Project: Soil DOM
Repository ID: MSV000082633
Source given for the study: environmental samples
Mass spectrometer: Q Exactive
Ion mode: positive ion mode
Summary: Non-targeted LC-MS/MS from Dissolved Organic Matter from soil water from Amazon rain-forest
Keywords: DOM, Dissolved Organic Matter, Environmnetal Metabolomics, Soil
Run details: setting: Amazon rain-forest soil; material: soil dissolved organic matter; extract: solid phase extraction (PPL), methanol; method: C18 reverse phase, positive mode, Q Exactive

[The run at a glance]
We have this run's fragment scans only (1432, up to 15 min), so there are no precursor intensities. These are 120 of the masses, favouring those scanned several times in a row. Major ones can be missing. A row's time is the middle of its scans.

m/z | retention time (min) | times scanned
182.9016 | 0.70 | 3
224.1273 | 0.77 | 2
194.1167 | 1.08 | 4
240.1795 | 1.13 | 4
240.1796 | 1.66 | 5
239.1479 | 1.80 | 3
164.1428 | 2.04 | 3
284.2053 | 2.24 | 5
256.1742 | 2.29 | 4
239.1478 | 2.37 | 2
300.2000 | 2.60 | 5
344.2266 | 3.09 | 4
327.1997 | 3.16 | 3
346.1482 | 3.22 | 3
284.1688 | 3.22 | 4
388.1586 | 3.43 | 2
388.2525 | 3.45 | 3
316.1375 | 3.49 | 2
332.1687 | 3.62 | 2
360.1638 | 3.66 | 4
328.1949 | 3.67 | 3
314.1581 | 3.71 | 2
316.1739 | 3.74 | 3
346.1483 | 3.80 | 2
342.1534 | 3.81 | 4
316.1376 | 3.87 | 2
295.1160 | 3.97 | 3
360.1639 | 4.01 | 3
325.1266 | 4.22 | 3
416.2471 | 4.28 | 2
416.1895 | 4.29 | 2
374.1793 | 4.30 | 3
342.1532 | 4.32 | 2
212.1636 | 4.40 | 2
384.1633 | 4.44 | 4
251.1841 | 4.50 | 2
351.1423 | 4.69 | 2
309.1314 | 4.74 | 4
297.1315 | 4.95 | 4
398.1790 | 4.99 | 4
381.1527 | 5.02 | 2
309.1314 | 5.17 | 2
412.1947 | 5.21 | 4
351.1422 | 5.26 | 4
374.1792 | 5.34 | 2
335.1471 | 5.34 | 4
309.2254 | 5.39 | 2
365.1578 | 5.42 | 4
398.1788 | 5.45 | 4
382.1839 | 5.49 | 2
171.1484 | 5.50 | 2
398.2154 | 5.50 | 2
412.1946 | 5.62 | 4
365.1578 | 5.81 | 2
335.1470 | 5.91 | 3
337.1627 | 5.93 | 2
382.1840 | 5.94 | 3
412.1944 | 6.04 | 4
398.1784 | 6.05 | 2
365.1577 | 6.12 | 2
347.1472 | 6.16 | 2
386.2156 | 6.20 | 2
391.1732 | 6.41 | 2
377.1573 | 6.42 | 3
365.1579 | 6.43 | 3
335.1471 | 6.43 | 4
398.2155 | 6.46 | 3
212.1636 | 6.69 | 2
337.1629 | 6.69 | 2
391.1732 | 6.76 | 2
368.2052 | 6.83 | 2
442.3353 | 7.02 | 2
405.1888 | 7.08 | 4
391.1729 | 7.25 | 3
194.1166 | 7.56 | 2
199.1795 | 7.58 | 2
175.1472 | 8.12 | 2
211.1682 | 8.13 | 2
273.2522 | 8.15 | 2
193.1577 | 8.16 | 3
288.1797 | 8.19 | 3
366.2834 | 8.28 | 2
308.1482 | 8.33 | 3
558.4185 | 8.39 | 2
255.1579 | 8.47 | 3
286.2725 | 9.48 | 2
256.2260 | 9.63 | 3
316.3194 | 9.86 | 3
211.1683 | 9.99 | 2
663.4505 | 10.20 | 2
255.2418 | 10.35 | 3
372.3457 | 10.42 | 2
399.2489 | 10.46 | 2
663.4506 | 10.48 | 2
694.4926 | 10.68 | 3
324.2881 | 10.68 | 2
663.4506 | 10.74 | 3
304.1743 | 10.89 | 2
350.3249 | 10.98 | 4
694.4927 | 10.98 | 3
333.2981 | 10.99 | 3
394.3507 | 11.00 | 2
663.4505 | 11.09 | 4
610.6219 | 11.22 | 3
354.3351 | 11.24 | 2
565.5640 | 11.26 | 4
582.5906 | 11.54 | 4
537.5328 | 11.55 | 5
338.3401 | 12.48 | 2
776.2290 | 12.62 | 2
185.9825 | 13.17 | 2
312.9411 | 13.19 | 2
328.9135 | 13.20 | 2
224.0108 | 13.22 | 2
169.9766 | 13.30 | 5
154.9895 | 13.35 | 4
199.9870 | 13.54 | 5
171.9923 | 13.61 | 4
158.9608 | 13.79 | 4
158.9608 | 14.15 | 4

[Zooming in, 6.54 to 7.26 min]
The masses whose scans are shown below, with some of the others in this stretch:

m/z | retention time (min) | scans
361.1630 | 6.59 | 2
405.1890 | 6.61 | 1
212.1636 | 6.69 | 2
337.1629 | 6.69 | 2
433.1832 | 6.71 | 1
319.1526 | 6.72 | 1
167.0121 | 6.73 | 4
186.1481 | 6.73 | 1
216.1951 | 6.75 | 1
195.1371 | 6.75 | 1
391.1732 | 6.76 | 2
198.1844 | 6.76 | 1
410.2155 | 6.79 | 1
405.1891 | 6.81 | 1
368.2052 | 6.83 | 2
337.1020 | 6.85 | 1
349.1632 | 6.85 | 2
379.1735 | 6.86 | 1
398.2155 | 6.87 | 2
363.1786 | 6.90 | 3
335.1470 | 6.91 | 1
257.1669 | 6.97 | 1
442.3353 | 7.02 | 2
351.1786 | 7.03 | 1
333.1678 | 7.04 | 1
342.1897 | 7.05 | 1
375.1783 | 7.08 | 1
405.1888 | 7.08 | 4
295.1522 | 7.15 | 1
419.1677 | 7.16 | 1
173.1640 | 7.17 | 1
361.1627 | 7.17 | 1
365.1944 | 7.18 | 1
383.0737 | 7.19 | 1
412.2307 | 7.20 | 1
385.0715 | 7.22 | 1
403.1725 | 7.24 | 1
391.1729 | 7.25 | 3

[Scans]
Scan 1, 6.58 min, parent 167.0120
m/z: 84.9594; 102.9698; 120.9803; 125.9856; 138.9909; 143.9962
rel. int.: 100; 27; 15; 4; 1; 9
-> Reads as inorganic or metal-containing ion.

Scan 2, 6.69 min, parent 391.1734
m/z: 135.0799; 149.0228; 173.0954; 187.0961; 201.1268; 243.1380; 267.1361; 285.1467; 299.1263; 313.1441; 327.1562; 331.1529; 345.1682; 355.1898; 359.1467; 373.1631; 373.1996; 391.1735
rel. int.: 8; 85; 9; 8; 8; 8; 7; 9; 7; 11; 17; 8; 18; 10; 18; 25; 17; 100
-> Tentatively Salvinorin B, COC(=O)C1CC(O)C(=O)C2C1(C)CCC1C(=O)OC(c3ccoc3)CC12C (C21H26O7, [M+H]+).
Possible structures for C21H26O7 [M+H]+ (probability):
  67% Salvinorin B, COC(=O)C1CC(O)C(=O)C2C1(C)CCC1C(=O)OC(c3ccoc3)CC12C
  3% COC1=CCC2CC3OC(=O)CC4(O)C(C)=C(OC)C(=O)C(C2(C)C1=O)C34C (in silico)
  30% other
Peak assignments:
  391.1735 = C21H27O7+ (precursor)
  373.1631 = C21H25O6+
  359.1467 = C20H23O6+
  345.1682 = C20H25O5+
  331.1529 = C19H23O5+
  299.1263 = C18H19O4+
  285.1467 = C18H21O3+
  267.1361 = C18H19O2+
  243.1380 = C16H19O2+
  201.1268 = C14H17O+
  187.0961 = C9H15O4+
  173.0954 = C12H13O+
  149.0228 = C8H5O3+
  135.0799 = C9H11O+

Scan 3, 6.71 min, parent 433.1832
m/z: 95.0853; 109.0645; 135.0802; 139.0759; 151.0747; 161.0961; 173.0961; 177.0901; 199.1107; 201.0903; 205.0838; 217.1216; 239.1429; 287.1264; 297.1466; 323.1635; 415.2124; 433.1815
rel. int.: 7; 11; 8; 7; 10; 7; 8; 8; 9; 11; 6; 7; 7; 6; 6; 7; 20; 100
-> Best ion formula, uncertain: C23H29O8+.
Peak assignments:
  433.1815 = C23H29O8+ (precursor)
  323.1635 = C21H23O3+
  297.1466 = C19H21O3+
  287.1264 = C17H19O4+
  239.1429 = C17H19O+
  217.1216 = C14H17O2+
  201.0903 = C13H13O2+
  199.1107 = C14H15O+
  177.0901 = C11H13O2+
  173.0961 = C12H13O+
  161.0961 = C11H13O+
  151.0747 = C9H11O2+
  135.0802 = C9H11O+
  109.0645 = C7H9O+
  95.0853 = C7H11+

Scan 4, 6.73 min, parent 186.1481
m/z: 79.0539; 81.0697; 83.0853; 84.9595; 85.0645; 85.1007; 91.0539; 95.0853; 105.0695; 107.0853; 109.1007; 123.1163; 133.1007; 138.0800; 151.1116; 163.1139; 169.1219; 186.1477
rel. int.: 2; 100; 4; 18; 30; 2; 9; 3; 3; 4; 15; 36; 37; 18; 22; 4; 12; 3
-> The ion is C10H20NO2+.
Peak assignments:
  186.1477 = C10H20NO2+ (precursor)
  169.1219 = C10H17O2+
  151.1116 = C10H15O+
  133.1007 = C10H13+
  123.1163 = C9H15+
  109.1007 = C8H13+
  91.0539 = C7H7+
  85.0645 = C5H9O+
  81.0697 = C6H9+

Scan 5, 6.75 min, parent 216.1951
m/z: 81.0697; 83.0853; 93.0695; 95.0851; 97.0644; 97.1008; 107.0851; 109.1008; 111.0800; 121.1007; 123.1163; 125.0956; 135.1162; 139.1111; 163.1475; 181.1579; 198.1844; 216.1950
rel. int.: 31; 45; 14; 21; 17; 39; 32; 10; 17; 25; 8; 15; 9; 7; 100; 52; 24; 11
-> The ion is C12H26NO2+.
Peak assignments:
  216.1950 = C12H26NO2+ (precursor)
  198.1844 = C12H24NO+
  181.1579 = C12H21O+
  163.1475 = C12H19+
  139.1111 = C9H15O+
  135.1162 = C10H15+
  123.1163 = C9H15+
  121.1007 = C9H13+
  111.0800 = C7H11O+
  109.1008 = C8H13+
  107.0851 = C8H11+
  97.1008 = C7H13+
  97.0644 = C6H9O+
  95.0851 = C7H11+
  93.0695 = C7H9+
  83.0853 = C6H11+
  81.0697 = C6H9+

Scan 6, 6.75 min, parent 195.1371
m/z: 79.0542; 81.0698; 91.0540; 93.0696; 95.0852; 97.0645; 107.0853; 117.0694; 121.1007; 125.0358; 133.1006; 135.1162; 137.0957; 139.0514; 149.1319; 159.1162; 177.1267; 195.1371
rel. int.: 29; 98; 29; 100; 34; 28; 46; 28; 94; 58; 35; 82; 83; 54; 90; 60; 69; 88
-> The ion is C12H19O2+.
Peak assignments:
  195.1371 = C12H19O2+ (precursor)
  177.1267 = C12H17O+
  159.1162 = C12H15+
  149.1319 = C11H17+
  137.0957 = C9H13O+
  135.1162 = C10H15+
  133.1006 = C10H13+
  121.1007 = C9H13+
  117.0694 = C9H9+
  107.0853 = C8H11+
  97.0645 = C6H9O+
  95.0852 = C7H11+
  93.0696 = C7H9+
  91.0540 = C7H7+
  81.0698 = C6H9+
  79.0542 = C6H7+

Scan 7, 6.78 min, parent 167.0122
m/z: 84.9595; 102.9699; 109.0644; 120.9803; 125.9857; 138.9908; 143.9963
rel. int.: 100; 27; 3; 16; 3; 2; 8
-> Reads as inorganic or metal-containing ion.

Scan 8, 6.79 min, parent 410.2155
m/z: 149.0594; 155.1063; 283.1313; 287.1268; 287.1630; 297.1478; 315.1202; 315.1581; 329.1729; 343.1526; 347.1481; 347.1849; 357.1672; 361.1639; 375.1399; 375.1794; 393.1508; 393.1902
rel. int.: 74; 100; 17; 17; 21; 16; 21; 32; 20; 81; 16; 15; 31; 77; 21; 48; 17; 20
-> C21H32NO7+; most likely C21H28O7 as [M+NH4]+. No structure assigned.
Peak assignments:
  393.1902 = C21H29O7+
  375.1794 = C21H27O6+
  361.1639 = C20H25O6+
  357.1672 = C21H25O5+
  347.1849 = C20H27O5+
  347.1481 = C19H23O6+
  343.1526 = C20H23O5+
  329.1729 = C20H25O4+
  315.1581 = C19H23O4+
  315.1202 = C18H19O5+
  297.1478 = C19H21O3+
  287.1630 = C18H23O3+
  283.1313 = C18H19O3+
  155.1063 = C9H15O2+
  149.0594 = C9H9O2+

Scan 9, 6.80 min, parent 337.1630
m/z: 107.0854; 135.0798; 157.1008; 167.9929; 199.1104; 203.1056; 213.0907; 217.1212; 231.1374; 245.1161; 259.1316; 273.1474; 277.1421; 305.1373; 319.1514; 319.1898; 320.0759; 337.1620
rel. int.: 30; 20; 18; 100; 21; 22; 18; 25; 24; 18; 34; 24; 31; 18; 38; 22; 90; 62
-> Best ion formula, uncertain: C18H25O6+.
Possible structures for C18H24O6 [M+H]+ (probability):
  19% 6-acetoxy-2-methoxy-4-oxopseudoguai-11(13)-en-12,8-olide, C=C1C(=O)OC2CC(C)C3C(OC)CC(=O)C3(C)C(OC(C)=O)C12
  81% other
Peak assignments:
  337.1620 = C18H25O6+ (precursor)
  305.1373 = C17H21O5+
  277.1421 = C16H21O4+
  273.1474 = C17H21O3+
  259.1316 = C16H19O3+
  245.1161 = C15H17O3+
  231.1374 = C15H19O2+
  217.1212 = C14H17O2+
  203.1056 = C13H15O2+
  199.1104 = C14H15O+
  157.1008 = C12H13+
  135.0798 = C9H11O+
  107.0854 = C8H11+

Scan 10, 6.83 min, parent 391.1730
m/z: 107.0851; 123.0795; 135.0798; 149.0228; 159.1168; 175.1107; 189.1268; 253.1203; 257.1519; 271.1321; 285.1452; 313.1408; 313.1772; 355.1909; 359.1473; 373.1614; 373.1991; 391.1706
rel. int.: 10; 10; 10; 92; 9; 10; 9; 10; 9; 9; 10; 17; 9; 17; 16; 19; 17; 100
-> Losses from the precursor: CH4O to 359.1473. Fragments with one fitting formula: 159.1168 C12H15+, 135.0798 C9H11O+, 123.0795 C8H11O+, 107.0851 C8H11+. Formula: undetermined. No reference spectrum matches.

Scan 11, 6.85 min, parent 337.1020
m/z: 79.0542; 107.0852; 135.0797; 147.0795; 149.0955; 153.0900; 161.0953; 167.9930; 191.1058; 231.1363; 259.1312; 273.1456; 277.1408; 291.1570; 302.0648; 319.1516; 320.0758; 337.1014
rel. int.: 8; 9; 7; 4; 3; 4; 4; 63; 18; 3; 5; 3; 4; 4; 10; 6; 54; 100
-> C16H21N2O2S2+; most likely C16H20N2O2S2 as [M+H]+. No structure assigned.
Possible structures for C16H20N2O2S2 [M+H]+ (probability):
  18% NC(=O)CCCCCCC(=O)CSc1nc2ccccc2s1 (in silico)
  82% other
Peak assignments:
  337.1014 = C16H21N2O2S2+ (precursor)
  320.0758 = C16H18NO2S2+
  302.0648 = C16H16NOS2+
  231.1363 = C15H19O2+
  191.1058 = C12H15O2+
  167.9930 = C7H6NS2+
  161.0953 = C11H13O+
  153.0900 = C9H13O2+
  149.0955 = C10H13O+
  147.0795 = C10H11O+
  135.0797 = C9H11O+
  107.0852 = C8H11+
  79.0542 = C6H7+

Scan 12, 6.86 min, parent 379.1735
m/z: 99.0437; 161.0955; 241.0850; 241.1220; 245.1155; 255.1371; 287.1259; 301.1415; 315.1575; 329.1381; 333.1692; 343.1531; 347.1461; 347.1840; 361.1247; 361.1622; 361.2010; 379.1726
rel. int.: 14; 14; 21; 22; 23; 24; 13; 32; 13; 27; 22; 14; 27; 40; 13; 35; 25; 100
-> The ion is C20H27O7+.
Peak assignments:
  379.1726 = C20H27O7+ (precursor)
  361.1622 = C20H25O6+
  343.1531 = C20H23O5+
  333.1692 = C19H25O5+
  329.1381 = C19H21O5+
  315.1575 = C19H23O4+
  301.1415 = C18H21O4+
  287.1259 = C17H19O4+
  255.1371 = C17H19O2+
  245.1155 = C15H17O3+
  241.1220 = C16H17O2+
  161.0955 = C11H13O+
  99.0437 = C5H7O2+

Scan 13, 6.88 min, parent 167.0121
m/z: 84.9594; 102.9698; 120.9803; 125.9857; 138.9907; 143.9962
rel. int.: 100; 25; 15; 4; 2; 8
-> Reads as inorganic or metal-containing ion.

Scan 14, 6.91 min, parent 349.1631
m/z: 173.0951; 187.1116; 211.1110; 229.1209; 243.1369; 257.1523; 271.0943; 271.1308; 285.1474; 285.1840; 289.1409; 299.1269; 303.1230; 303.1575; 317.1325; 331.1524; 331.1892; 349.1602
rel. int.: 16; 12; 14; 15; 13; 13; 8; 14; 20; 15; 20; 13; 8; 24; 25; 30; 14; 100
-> Losses from the precursor: H2O to 331.1524, CH2O2 to 303.1575, CH2O2 + H2O to 285.1474, C6H10O5 to 187.1116. Formula: undetermined. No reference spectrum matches.

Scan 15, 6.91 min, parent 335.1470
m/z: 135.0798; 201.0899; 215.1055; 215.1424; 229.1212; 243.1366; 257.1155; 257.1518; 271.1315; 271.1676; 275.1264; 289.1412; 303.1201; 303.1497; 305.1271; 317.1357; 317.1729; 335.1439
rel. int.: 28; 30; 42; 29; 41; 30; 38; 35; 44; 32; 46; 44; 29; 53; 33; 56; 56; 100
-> The ion is C18H23O6+.
Peak assignments:
  335.1439 = C18H23O6+ (precursor)
  289.1412 = C17H21O4+
  275.1264 = C16H19O4+
  271.1315 = C17H19O3+
  257.1518 = C17H21O2+
  257.1155 = C16H17O3+
  243.1366 = C16H19O2+
  229.1212 = C15H17O2+
  215.1424 = C15H19O+
  215.1055 = C14H15O2+
  201.0899 = C13H13O2+
  135.0798 = C9H11O+

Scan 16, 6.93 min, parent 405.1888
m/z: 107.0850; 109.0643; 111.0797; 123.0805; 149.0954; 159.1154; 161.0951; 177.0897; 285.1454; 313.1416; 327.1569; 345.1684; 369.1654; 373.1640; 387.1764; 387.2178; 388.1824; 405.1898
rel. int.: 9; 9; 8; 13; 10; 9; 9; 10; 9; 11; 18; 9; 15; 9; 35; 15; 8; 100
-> C22H29O7+; most likely C22H28O7 as [M+H]+. No structure assigned.
Possible structures for C22H28O7 [M+H]+ (probability):
  8% COC(=O)C1CC(OC)C(=O)C2C1(C)CCC1C(=O)OC(c3ccoc3)CC12C
  3% COC1=CC(C)C2CC3OC(=O)CC4C(CO)=C(OC)C(=O)C(C2(C)C1=O)C34C
  3% COC1=CC(C)C2CC3OC(=O)CC4(O)C(C)=C(OC)C(=O)C(C2(C)C1=O)C34C
  86% other
Peak assignments:
  405.1898 = C22H29O7+ (precursor)
  373.1640 = C21H25O6+
  345.1684 = C20H25O5+
  327.1569 = C20H23O4+
  313.1416 = C19H21O4+
  177.0897 = C11H13O2+
  161.0951 = C11H13O+
  159.1154 = C12H15+
  149.0954 = C10H13O+
  123.0805 = C8H11O+
  111.0797 = C7H11O+
  109.0643 = C7H9O+
  107.0850 = C8H11+

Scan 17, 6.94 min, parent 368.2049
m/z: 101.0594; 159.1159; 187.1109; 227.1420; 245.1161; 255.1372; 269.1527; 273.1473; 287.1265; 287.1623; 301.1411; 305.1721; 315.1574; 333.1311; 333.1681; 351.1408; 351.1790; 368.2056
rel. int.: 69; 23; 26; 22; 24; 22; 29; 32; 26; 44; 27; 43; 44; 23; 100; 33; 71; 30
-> C19H30NO6+; most likely C19H26O6 as [M+NH4]+. No structure assigned.
Peak assignments:
  368.2056 = C19H30NO6+ (precursor)
  351.1790 = C19H27O6+
  333.1681 = C19H25O5+
  315.1574 = C19H23O4+
  287.1623 = C18H23O3+
  287.1265 = C17H19O4+
  273.1473 = C17H21O3+
  269.1527 = C18H21O2+
  255.1372 = C17H19O2+
  227.1420 = C16H19O+
  187.1109 = C13H15O+
  159.1159 = C12H15+
  101.0594 = C5H9O2+

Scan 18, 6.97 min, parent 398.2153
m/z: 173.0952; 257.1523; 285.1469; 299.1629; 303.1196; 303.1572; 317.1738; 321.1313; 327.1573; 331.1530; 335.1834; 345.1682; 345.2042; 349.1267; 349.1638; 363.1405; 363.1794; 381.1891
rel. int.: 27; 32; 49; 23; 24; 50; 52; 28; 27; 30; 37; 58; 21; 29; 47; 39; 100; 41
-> C20H32NO7+; most likely C20H28O7 as [M+NH4]+. No structure assigned.
Peak assignments:
  381.1891 = C20H29O7+
  363.1794 = C20H27O6+
  349.1638 = C19H25O6+
  345.1682 = C20H25O5+
  335.1834 = C19H27O5+
  331.1530 = C19H23O5+
  327.1573 = C20H23O4+
  321.1313 = C17H21O6+
  317.1738 = C19H25O4+
  303.1572 = C18H23O4+
  299.1629 = C19H23O3+
  285.1469 = C18H21O3+
  257.1523 = C17H21O2+
  173.0952 = C12H13O+

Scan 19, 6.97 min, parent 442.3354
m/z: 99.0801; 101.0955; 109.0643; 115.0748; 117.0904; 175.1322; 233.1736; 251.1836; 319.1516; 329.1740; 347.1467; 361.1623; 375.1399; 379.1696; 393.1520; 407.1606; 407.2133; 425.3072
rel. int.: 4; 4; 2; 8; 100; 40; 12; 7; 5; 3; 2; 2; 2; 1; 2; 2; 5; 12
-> [M+NH4]+ of C21H44O8, probably PPG (7), CC(O)COC(C)COC(C)COC(C)COC(C)COC(C)COC(C)CO. Likely class: Organooxygen compounds.
Possible structures for C21H44O8 [M+NH4]+ (probability):
  74% PPG (7), CC(O)COC(C)COC(C)COC(C)COC(C)COC(C)COC(C)CO
  4% CC(O)COCC(C)OCC(C)OCC(C)OCC(C)OCC(C)OCC(C)O
  22% other
Peak assignments:
  251.1836 = C12H27O5+
  233.1736 = C12H25O4+
  175.1322 = C9H19O3+
  117.0904 = C6H13O2+
  115.0748 = C6H11O2+

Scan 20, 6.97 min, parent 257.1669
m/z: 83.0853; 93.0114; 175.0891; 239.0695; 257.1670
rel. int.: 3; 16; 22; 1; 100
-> C13H25N2OS+; most likely C13H24N2OS as [M+H]+. No structure assigned.
Peak assignments:
  257.1670 = C13H25N2OS+ (precursor)
  175.0891 = C7H15N2OS+
  83.0853 = C6H11+

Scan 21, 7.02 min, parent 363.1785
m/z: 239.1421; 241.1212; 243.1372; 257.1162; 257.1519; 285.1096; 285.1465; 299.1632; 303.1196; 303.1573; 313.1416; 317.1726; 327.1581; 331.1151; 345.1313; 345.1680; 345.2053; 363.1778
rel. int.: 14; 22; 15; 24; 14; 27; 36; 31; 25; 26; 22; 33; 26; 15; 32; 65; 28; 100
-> The ion is C20H27O6+.
Peak assignments:
  363.1778 = C20H27O6+ (precursor)
  345.1680 = C20H25O5+
  327.1581 = C20H23O4+
  317.1726 = C19H25O4+
  313.1416 = C19H21O4+
  303.1573 = C18H23O4+
  299.1632 = C19H23O3+
  285.1465 = C18H21O3+
  257.1519 = C17H21O2+
  257.1162 = C16H17O3+
  243.1372 = C16H19O2+
  241.1212 = C16H17O2+
  239.1421 = C17H19O+

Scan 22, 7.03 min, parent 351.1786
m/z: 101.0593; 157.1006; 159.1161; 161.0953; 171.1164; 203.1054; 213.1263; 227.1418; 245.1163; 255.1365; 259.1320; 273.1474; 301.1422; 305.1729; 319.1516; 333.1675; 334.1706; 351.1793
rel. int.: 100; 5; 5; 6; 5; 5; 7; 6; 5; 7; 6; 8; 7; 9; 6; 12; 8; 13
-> C19H27O6+; most likely C19H26O6 as [M+H]+. No structure assigned.
Peak assignments:
  351.1793 = C19H27O6+ (precursor)
  333.1675 = C19H25O5+
  319.1516 = C18H23O5+
  305.1729 = C18H25O4+
  301.1422 = C18H21O4+
  273.1474 = C17H21O3+
  259.1320 = C16H19O3+
  255.1365 = C17H19O2+
  245.1163 = C15H17O3+
  227.1418 = C16H19O+
  213.1263 = C15H17O+
  203.1054 = C13H15O2+
  171.1164 = C13H15+
  161.0953 = C11H13O+
  159.1161 = C12H15+
  157.1006 = C12H13+
  101.0593 = C5H9O2+

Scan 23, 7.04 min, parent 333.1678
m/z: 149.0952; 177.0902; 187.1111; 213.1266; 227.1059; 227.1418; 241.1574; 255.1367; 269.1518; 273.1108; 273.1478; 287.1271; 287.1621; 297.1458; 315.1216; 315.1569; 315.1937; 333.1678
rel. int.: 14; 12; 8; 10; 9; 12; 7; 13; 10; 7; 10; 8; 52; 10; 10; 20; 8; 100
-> Elutes with scan 22, and together they fit one molecule, C19H26O6, as [M+H]+ there and [M+H-H2O]+ here. So this ion is probably C19H25O5+.
Peak assignments:
  333.1678 = C19H25O5+ (precursor)
  315.1569 = C19H23O4+
  287.1621 = C18H23O3+
  287.1271 = C17H19O4+
  273.1478 = C17H21O3+
  273.1108 = C16H17O4+
  269.1518 = C18H21O2+
  255.1367 = C17H19O2+
  241.1574 = C17H21O+
  227.1418 = C16H19O+
  227.1059 = C15H15O2+
  213.1266 = C15H17O+
  187.1111 = C13H15O+
  177.0902 = C11H13O2+
  149.0952 = C10H13O+

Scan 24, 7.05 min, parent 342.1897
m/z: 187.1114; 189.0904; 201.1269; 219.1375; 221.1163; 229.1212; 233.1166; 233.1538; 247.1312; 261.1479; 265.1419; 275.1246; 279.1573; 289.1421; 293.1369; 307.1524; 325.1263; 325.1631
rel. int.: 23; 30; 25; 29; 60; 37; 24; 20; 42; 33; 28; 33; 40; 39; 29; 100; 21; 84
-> C17H28NO6+; most likely C17H24O6 as [M+NH4]+. No structure assigned.
Peak assignments:
  325.1631 = C17H25O6+
  307.1524 = C17H23O5+
  293.1369 = C16H21O5+
  289.1421 = C17H21O4+
  279.1573 = C16H23O4+
  265.1419 = C15H21O4+
  261.1479 = C16H21O3+
  247.1312 = C15H19O3+
  233.1166 = C14H17O3+
  229.1212 = C15H17O2+
  221.1163 = C13H17O3+
  219.1375 = C14H19O2+
  201.1269 = C14H17O+
  187.1114 = C13H15O+

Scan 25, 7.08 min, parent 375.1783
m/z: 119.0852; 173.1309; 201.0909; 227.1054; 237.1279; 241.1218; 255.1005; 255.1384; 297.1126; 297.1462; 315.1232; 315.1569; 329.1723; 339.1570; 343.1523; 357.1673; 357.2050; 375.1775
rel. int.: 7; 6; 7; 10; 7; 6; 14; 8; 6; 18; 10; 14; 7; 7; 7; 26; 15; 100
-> C21H27O6+; most likely C21H26O6 as [M+H]+. No structure assigned.
Possible structures for C21H26O6 [M+H]+ (probability):
  19% 2-Desmethylquassin, COC1=C(C)C2CC(=O)OC3CC4C(C)C=C(O)C(=O)C4(C)C(C1=O)C32C
  16% COC1=CC(C)C2CC3OC(=O)CC4C(C)=C(O)C(=O)C(C2(C)C1=O)C34C
  13% COC1=CC(C)C2CC3OC(=O)C4C(C)=C(OC)C(=O)C(C2(C)C1=O)C34C
  52% other
Peak assignments:
  375.1775 = C21H27O6+ (precursor)
  357.1673 = C21H25O5+
  343.1523 = C20H23O5+
  339.1570 = C21H23O4+
  329.1723 = C20H25O4+
  315.1569 = C19H23O4+
  297.1462 = C19H21O3+
  255.1005 = C16H15O3+
  241.1218 = C16H17O2+
  227.1054 = C15H15O2+
  201.0909 = C13H13O2+
  173.1309 = C13H17+
  119.0852 = C9H11+

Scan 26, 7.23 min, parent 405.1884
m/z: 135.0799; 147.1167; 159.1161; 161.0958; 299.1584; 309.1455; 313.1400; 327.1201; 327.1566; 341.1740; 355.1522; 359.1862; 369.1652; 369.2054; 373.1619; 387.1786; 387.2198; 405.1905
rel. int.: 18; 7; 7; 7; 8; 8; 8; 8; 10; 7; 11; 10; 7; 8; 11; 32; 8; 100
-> C22H29O7+; most likely C22H28O7 as [M+H]+. No structure assigned.
Possible structures (probability):
  13% Xerophilusin G, C=C1C(=O)C23C(O)C1CCC2C12COC3(O)C(O)C1C(C)(COC(C)=O)CCC2O as [M+H-H2O]+
  4% COC1=CC(C)C2CC3OC(=O)CC4(O)C(C)=C(OC)C(=O)C(C2(C)C1=O)C34C as [M+H]+
  4% COC1=CC(C)C2CC3OC(=O)CC4C(CO)=C(OC)C(=O)C(C2(C)C1=O)C34C as [M+H]+
  79% other
Peak assignments:
  405.1905 = C22H29O7+ (precursor)
  387.1786 = C22H27O6+
  373.1619 = C21H25O6+
  355.1522 = C21H23O5+
  341.1740 = C21H25O4+
  327.1566 = C20H23O4+
  161.0958 = C11H13O+
  159.1161 = C12H15+
  147.1167 = C11H15+
  135.0799 = C9H11O+

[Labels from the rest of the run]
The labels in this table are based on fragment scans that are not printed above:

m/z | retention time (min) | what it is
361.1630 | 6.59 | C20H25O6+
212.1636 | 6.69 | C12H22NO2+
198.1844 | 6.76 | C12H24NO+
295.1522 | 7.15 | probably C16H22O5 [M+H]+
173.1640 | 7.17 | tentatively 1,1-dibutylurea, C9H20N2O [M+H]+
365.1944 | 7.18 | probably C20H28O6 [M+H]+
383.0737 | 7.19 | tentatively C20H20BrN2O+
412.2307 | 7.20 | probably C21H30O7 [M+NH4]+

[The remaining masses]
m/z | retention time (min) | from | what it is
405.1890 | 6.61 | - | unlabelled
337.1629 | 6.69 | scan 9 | tentatively C18H25O6+
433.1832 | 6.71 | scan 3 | tentatively C23H29O8+
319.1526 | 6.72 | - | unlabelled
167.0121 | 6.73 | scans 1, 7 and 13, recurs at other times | probably an inorganic or metal-containing ion (perhaps background, or a peak's tail)
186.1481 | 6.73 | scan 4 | C10H20NO2+
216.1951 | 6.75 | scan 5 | C12H26NO2+
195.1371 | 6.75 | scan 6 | C12H19O2+
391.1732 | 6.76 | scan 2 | tentatively Salvinorin B, C21H26O7 [M+H]+
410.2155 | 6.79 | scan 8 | probably C21H28O7 [M+NH4]+
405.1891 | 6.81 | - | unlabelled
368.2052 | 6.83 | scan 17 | probably C19H26O6 [M+NH4]+
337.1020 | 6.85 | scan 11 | probably C16H20N2O2S2 [M+H]+
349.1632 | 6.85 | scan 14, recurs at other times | unlabelled (perhaps background, or a peak's tail)
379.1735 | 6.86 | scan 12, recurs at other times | C20H27O7+ (perhaps background, or a peak's tail)
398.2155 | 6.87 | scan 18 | probably C20H28O7 [M+NH4]+
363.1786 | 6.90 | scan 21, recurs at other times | C20H27O6+ (perhaps background, or a peak's tail)
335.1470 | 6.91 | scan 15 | C18H23O6+
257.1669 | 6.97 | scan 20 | probably C13H24N2OS [M+H]+
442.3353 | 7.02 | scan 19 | likely PPG (7), C21H44O8 [M+NH4]+, usually a lab contaminant
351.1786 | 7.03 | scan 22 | probably C19H26O6 [M+H]+
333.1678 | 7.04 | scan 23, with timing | probably [M+H-H2O]+ of the molecule that gives 351.1786 (C19H26O6)
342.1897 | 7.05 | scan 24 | probably C17H24O6 [M+NH4]+
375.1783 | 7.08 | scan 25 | probably C21H26O6 [M+H]+
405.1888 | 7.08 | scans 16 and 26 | probably C22H28O7 [M+H]+
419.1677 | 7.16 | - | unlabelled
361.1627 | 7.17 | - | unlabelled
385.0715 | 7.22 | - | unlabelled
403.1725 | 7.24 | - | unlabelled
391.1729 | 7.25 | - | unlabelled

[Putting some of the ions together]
- At 7.03 min, 2 masses probably come from one molecule, C19H26O6: 351.1786 [M+H]+ and 333.1678 [M+H-H2O]+.